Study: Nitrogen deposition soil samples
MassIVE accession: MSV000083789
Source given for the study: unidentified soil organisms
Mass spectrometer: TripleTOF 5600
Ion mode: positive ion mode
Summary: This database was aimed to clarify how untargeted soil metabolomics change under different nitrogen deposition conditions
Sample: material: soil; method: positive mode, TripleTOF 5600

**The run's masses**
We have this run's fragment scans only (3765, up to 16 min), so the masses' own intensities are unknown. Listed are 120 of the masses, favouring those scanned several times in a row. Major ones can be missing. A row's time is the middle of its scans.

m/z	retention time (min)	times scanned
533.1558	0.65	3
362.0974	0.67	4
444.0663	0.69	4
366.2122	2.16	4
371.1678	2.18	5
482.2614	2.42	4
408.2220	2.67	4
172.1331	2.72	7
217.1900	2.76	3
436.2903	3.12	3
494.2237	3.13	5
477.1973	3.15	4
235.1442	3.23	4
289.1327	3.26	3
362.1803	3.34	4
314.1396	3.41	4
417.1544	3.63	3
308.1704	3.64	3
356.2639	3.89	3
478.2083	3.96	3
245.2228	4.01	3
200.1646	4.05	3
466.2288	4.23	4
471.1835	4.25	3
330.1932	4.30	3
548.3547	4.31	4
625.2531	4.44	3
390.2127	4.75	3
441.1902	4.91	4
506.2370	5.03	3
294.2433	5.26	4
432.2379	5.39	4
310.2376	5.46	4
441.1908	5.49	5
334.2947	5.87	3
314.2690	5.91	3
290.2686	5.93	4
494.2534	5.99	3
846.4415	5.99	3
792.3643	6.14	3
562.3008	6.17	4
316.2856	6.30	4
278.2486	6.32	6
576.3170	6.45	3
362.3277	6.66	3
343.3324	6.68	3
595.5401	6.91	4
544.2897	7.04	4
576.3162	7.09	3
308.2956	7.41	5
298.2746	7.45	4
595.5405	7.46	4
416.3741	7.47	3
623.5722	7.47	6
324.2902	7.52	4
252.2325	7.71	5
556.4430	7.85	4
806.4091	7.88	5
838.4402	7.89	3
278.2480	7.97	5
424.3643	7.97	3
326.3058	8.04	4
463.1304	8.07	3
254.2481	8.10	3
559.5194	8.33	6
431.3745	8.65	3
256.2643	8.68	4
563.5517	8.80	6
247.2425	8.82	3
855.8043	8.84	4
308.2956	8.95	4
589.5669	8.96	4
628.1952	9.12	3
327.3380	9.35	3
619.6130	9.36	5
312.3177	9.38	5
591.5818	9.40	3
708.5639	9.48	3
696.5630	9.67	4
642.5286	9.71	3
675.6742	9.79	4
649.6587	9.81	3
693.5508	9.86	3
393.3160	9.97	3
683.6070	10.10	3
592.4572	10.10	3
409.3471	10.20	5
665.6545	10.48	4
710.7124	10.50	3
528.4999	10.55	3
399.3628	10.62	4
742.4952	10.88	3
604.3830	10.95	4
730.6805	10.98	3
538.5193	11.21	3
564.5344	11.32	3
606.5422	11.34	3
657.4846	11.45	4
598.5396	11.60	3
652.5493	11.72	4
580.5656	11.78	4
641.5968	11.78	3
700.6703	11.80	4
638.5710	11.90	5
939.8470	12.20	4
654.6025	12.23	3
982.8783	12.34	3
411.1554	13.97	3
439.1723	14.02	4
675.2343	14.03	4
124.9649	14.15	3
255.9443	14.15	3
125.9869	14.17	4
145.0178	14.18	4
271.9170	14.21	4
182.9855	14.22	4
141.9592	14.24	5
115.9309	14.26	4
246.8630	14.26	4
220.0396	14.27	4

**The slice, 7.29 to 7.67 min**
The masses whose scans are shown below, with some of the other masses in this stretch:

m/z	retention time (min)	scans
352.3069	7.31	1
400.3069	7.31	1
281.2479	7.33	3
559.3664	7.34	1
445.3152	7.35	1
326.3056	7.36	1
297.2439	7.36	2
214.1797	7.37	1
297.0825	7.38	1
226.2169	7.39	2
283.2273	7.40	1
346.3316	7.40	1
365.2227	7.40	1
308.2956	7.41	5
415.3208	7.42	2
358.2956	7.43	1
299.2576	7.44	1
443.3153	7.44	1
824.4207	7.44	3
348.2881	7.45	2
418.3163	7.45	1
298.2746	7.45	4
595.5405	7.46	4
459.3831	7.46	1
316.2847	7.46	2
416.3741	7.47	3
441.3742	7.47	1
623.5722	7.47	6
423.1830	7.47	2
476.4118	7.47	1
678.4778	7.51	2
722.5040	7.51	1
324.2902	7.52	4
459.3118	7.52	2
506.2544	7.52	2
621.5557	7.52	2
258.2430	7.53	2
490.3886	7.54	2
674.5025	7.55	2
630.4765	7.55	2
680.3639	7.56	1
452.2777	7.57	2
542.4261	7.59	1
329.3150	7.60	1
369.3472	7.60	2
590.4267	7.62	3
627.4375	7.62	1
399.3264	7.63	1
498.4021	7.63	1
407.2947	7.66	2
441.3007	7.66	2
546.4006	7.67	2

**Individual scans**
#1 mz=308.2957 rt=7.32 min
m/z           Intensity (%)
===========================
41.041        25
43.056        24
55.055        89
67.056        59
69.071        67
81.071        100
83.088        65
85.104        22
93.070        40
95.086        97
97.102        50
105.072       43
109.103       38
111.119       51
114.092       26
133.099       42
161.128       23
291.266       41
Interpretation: A weak lead: FA 20:2 amide, C20H37NO, [M+H]+.
Fragment ions: 55.055 = C4H7+; 67.056 = C5H7+; 69.071 = C5H9+; 81.071 = C6H9+; 93.070 = C7H9+; 95.086 = C7H11+; 97.102 = C7H13+; 105.072 = C8H9+; 109.103 = C8H13+; 114.092 = C6H12NO+; 291.266 = C20H35O+ (NH3 lost)

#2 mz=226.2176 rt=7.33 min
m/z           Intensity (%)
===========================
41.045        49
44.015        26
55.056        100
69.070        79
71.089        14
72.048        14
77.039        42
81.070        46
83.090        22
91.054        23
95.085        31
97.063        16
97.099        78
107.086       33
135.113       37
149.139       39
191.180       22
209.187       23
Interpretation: C14H28NO+; most likely C14H27NO as [M+H]+. No structure assigned.
Fragment ions: 44.015 = CH2NO+; 55.056 = C4H7+; 69.070 = C5H9+; 77.039 = C6H5+; 81.070 = C6H9+; 91.054 = C7H7+; 95.085 = C7H11+; 107.086 = C8H11+; 191.180 = C14H23+ (H2O + NH3 lost)

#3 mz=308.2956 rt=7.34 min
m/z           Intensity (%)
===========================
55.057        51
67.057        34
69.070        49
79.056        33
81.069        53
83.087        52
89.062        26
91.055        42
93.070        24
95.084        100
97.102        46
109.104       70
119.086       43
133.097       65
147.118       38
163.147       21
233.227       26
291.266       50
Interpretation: Ion formula C20H38NO+; adduct and structure open. A better scan would help confirm this.
Fragment ions: 69.070 = C5H9+; 79.056 = C6H7+; 81.069 = C6H9+; 83.087 = C6H11+; 91.055 = C7H7+; 93.070 = C7H9+; 97.102 = C7H13+; 119.086 = C9H11+; 147.118 = C11H15+; 163.147 = C12H19+; 233.227 = C17H29+ (C3H9NO lost); 291.266 = C20H35O+ (NH3 lost)

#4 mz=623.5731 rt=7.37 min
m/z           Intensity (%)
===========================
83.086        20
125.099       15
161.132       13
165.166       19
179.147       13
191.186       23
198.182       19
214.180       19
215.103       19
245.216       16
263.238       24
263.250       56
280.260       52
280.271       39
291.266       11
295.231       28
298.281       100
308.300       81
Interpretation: Low-mass fragments fit 83.086 C6H11+.

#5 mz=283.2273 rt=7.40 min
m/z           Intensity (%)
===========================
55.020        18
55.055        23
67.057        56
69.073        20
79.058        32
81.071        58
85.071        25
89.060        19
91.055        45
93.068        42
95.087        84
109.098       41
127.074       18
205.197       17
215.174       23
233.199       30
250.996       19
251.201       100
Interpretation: Ion formula C17H31O3+; adduct and structure open.
Fragment ions: 55.055 = C4H7+; 81.071 = C6H9+; 91.055 = C7H7+; 95.087 = C7H11+; 205.197 = C15H25+ (C2H6O3 lost); 251.201 = C16H27O2+ (CH4O lost)

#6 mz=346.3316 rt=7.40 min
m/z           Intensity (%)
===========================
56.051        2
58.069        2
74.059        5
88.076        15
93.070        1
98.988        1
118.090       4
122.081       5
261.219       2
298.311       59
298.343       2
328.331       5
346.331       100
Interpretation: Ion formula C20H44NO3+; adduct and structure open.
Ranked candidates for C20H44NO3 [M]+: CCCCCCCCCCCCCCCC[N+](O)(CCO)CCO (in silico) 18%; none of these 82%
Fragment ions: 74.059 = C3H8NO+; 88.076 = C4H10NO+; 122.081 = C4H12NO3+; 298.311 = C19H40NO+ (CH4O2 lost); 346.331 = precursor

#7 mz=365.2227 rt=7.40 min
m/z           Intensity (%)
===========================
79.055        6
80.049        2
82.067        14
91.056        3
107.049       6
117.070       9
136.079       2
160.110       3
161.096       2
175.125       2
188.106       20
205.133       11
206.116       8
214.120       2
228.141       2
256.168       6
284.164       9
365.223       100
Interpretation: Ion formula probably C23H29N2O2+.
Ranked candidates for C23H28N2O2 [M+H]+: COc1cccc(C2=NN(C(=O)CCCCc3ccccc3)C(C)(C)C2)c1 5%; COc1ccccc1C1=NN(C(=O)CCCCc2ccccc2)C(C)(C)C1 4%; Cc1ccc(C)c(C(C)NC(=O)C(c2ccccc2)N2CCCCC2=O)c1 3%; none of these 88%
Fragment ions: 79.055 = C6H7+; 80.049 = C5H6N+; 82.067 = C5H8N+; 91.056 = C7H7+; 107.049 = C7H7O+; 117.070 = C9H9+; 161.096 = C11H13O+; 188.106 = C12H14NO+; 205.133 = C12H17N2O+; 206.116 = C12H16NO2+; 228.141 = C15H18NO+; 256.168 = C17H22NO+; 284.164 = C18H22NO2+ (C5H7N lost); 365.223 = precursor

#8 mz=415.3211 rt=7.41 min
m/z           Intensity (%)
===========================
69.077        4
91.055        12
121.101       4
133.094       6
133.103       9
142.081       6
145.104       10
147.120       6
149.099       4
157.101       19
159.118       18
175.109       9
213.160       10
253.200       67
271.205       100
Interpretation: Ion formula C27H43O3+; adduct and structure open. A better scan would help confirm this.
Fragment ions: 91.055 = C7H7+; 157.101 = C12H13+; 159.118 = C12H15+; 271.205 = C19H27O+

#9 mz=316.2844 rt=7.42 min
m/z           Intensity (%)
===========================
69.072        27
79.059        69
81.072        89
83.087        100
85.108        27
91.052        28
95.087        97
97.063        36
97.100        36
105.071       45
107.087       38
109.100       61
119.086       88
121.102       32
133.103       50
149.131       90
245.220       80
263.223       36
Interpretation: Ion formula probably C18H38NO3+.

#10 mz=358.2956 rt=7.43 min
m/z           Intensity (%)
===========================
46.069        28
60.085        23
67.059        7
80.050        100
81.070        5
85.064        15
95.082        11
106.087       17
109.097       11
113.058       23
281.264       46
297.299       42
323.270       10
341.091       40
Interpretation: Ion formula probably C20H40NO4+. Some main peaks are unassigned, so the spectrum may be mixed.

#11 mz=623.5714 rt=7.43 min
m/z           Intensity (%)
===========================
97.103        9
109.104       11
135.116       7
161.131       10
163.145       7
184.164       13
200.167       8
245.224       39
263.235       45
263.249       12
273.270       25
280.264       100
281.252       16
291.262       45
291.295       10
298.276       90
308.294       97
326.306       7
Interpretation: Low-mass fragments fit 97.103 C7H13+.

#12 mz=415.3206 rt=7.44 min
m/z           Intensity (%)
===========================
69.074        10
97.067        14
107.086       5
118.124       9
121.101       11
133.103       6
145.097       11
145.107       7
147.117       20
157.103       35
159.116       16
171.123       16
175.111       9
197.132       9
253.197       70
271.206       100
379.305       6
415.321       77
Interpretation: Ion formula C27H43O3+; adduct and structure open.
Fragment ions: 107.086 = C8H11+; 121.101 = C9H13+; 147.117 = C11H15+; 159.116 = C12H15+; 175.111 = C12H15O+; 197.132 = C15H17+; 253.197 = C19H25+; 271.206 = C19H27O+; 415.321 = precursor

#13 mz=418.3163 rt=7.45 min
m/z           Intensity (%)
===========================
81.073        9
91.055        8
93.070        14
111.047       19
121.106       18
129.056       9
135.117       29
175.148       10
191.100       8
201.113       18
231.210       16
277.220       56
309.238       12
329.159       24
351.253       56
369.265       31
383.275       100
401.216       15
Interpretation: Ion formula probably C22H44NO6+. A better scan would help confirm this.

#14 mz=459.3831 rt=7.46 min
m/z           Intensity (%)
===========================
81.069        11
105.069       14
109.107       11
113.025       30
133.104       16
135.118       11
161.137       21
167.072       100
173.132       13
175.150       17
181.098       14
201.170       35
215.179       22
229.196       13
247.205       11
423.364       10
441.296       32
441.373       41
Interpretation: Ion formula probably C30H51O3+.
Fragment ions: 81.069 = C6H9+; 105.069 = C8H9+; 113.025 = C5H5O3+; 135.118 = C10H15+; 167.072 = C9H11O3+; 173.132 = C13H17+; 175.150 = C13H19+; 215.179 = C16H23+; 229.196 = C17H25+; 247.205 = C17H27O+; 423.364 = C30H47O+ (2 H2O lost); 441.373 = C30H49O2+ (H2O lost)

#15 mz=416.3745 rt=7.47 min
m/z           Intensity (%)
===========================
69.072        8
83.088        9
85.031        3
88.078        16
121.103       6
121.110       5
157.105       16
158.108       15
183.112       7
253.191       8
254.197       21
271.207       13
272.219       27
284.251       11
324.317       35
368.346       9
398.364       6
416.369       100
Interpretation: Losses from the precursor: H2O to 398.364. Low-mass fragments fit 121.103 C9H13+.

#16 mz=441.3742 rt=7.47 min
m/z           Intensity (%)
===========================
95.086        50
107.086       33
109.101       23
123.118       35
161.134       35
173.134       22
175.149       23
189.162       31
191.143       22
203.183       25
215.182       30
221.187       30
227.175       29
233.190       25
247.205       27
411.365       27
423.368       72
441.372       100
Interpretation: Ion formula C30H49O2+; adduct and structure open.
Fragment ions: 95.086 = C7H11+; 107.086 = C8H11+; 109.101 = C8H13+; 123.118 = C9H15+; 161.134 = C12H17+; 173.134 = C13H17+; 175.149 = C13H19+; 191.143 = C13H19O+; 215.182 = C16H23+; 233.190 = C16H25O+; 247.205 = C17H27O+; 411.365 = C29H47O+ (CH2O lost); 441.372 = precursor

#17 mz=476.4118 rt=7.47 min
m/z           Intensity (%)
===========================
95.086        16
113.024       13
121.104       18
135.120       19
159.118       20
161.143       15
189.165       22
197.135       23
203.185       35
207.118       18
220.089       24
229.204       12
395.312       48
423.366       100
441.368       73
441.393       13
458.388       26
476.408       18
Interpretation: Ion formula probably C30H54NO3+.

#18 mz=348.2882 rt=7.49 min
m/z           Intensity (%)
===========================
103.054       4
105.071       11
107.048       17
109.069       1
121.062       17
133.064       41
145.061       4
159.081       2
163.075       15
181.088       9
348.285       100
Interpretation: Ion formula probably C20H39NNaO2+. Another ion of the same compound would help confirm this.
Fragment ions: 103.054 = C8H7+; 105.071 = C8H9+; 121.062 = C6H10NaO+; 348.285 = precursor

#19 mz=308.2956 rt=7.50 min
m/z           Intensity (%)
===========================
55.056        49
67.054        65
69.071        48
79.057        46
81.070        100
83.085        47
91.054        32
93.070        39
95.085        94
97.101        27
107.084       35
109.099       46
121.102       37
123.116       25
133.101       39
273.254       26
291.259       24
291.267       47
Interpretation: C20H38NO+; most likely C20H37NO as [M+H]+. No structure assigned.
Fragment ions: 55.056 = C4H7+; 67.054 = C5H7+; 69.071 = C5H9+; 81.070 = C6H9+; 83.085 = C6H11+; 91.054 = C7H7+; 93.070 = C7H9+; 95.085 = C7H11+; 97.101 = C7H13+; 121.102 = C9H13+; 123.116 = C9H15+; 133.101 = C10H13+; 291.267 = C20H35O+ (NH3 lost)

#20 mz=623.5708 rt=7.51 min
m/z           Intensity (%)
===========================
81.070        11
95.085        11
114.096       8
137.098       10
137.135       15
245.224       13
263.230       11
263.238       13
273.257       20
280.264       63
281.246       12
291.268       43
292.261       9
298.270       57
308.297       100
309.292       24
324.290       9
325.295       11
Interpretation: Low-mass fragments fit 81.070 C6H9+.

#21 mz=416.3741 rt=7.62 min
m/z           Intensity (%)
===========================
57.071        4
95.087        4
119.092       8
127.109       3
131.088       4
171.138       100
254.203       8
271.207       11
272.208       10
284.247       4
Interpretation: Tentatively 3-hydroxy decanoic acid-C14:0, CCCCCCCCCCCCCC(=O)OC(CCCCCCC)CC(=O)O or a related isomer (C24H46O4, [M+NH4]+).
Ranked candidates for C24H46O4 [M+NH4]+: 3-hydroxy decanoic acid-C14:0, CCCCCCCCCCCCCC(=O)OC(CCCCCCC)CC(=O)O 36%; Dilauroyl peroxide, CCCCCCCCCCCC(=O)OOC(=O)CCCCCCCCCCC 4%; none of these 60%
Fragment ions: 57.071 = C4H9+; 171.138 = C10H19O2+

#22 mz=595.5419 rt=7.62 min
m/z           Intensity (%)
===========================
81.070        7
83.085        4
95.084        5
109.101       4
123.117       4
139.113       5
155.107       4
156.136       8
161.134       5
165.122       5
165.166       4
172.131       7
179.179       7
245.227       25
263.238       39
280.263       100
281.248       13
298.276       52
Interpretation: Ion formula C36H71N2O4+; adduct and structure open.
Fragment ions: 81.070 = C6H9+; 83.085 = C6H11+; 139.113 = C9H15O+; 155.107 = C9H15O2+; 161.134 = C12H17+; 179.179 = C13H23+; 245.227 = C18H29+; 263.238 = C18H31O+; 280.263 = C18H34NO+; 281.248 = C18H33O2+; 298.276 = C18H36NO2+

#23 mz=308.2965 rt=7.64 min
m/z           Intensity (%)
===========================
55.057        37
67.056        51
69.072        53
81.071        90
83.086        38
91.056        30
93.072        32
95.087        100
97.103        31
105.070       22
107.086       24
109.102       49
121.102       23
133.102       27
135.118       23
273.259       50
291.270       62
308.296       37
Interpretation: Ion formula C20H38NO+; adduct and structure open. May be an in-source fragment.
Fragment ions: 69.072 = C5H9+; 81.071 = C6H9+; 83.086 = C6H11+; 95.087 = C7H11+; 105.070 = C8H9+; 107.086 = C8H11+; 109.102 = C8H13+; 121.102 = C9H13+; 133.102 = C10H13+; 135.118 = C10H15+; 273.259 = C20H33+ (H2O + NH3 lost); 291.270 = C20H35O+ (NH3 lost); 308.296 = precursor

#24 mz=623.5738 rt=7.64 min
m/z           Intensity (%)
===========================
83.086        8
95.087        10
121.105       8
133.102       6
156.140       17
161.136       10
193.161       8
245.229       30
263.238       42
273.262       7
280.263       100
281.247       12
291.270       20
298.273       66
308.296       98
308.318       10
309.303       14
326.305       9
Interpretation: Ranked ion formulas (unconfirmed): C38H75N2O4+, score 0.47. Low-mass fragments fit 156.140 C9H18NO+, 133.102 C10H13+, 95.087 C7H11+, 83.086 C6H11+.

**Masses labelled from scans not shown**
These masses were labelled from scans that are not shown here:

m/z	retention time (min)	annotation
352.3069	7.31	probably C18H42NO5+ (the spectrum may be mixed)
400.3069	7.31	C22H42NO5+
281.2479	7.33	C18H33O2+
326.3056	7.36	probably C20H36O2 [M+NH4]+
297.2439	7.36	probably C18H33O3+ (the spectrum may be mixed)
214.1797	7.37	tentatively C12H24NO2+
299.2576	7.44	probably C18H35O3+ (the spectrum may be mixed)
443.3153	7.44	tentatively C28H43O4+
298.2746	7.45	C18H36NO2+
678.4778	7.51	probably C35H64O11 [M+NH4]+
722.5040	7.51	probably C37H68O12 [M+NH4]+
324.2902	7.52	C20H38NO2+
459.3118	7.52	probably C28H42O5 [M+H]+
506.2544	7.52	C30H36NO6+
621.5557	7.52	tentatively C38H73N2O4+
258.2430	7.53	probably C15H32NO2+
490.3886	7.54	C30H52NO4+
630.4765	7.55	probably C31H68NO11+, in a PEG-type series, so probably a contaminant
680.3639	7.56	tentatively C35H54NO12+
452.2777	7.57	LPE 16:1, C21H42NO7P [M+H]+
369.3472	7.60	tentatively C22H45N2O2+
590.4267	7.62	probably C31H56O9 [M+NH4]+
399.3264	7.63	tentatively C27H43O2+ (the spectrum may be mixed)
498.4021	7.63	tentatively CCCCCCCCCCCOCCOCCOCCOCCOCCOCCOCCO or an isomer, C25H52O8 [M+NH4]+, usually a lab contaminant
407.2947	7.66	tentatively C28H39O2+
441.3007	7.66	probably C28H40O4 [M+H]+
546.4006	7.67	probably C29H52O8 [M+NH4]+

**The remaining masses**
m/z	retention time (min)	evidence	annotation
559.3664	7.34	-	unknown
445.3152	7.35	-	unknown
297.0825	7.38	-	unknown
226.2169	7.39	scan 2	probably C14H27NO [M+H]+
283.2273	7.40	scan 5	C17H31O3+
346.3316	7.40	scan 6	C20H44NO3+
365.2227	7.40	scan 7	tentatively C23H29N2O2+
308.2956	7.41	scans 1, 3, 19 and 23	tentatively FA 20:2 amide, C20H37NO [M+H]+
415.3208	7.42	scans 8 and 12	probably C27H43O3+
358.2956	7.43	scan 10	tentatively C20H40NO4+ (the spectrum may be mixed)
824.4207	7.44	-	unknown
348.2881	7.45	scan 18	tentatively C20H39NNaO2+
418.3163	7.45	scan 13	tentatively C22H44NO6+
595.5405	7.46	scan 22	C36H71N2O4+
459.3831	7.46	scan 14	tentatively C30H51O3+
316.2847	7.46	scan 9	tentatively C18H38NO3+
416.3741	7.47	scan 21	tentatively 3-hydroxy decanoic acid-C14:0 or an isomer, C24H46O4 [M+NH4]+
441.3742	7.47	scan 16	C30H49O2+
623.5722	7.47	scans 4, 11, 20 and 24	unknown
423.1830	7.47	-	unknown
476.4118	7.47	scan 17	tentatively C30H54NO3+
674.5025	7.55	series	likely a PEG-type polymer or detergent, one of a series 44.026 Da apart in neutral mass
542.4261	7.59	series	likely a PEG-type polymer or detergent, one of a series 44.026 Da apart in neutral mass
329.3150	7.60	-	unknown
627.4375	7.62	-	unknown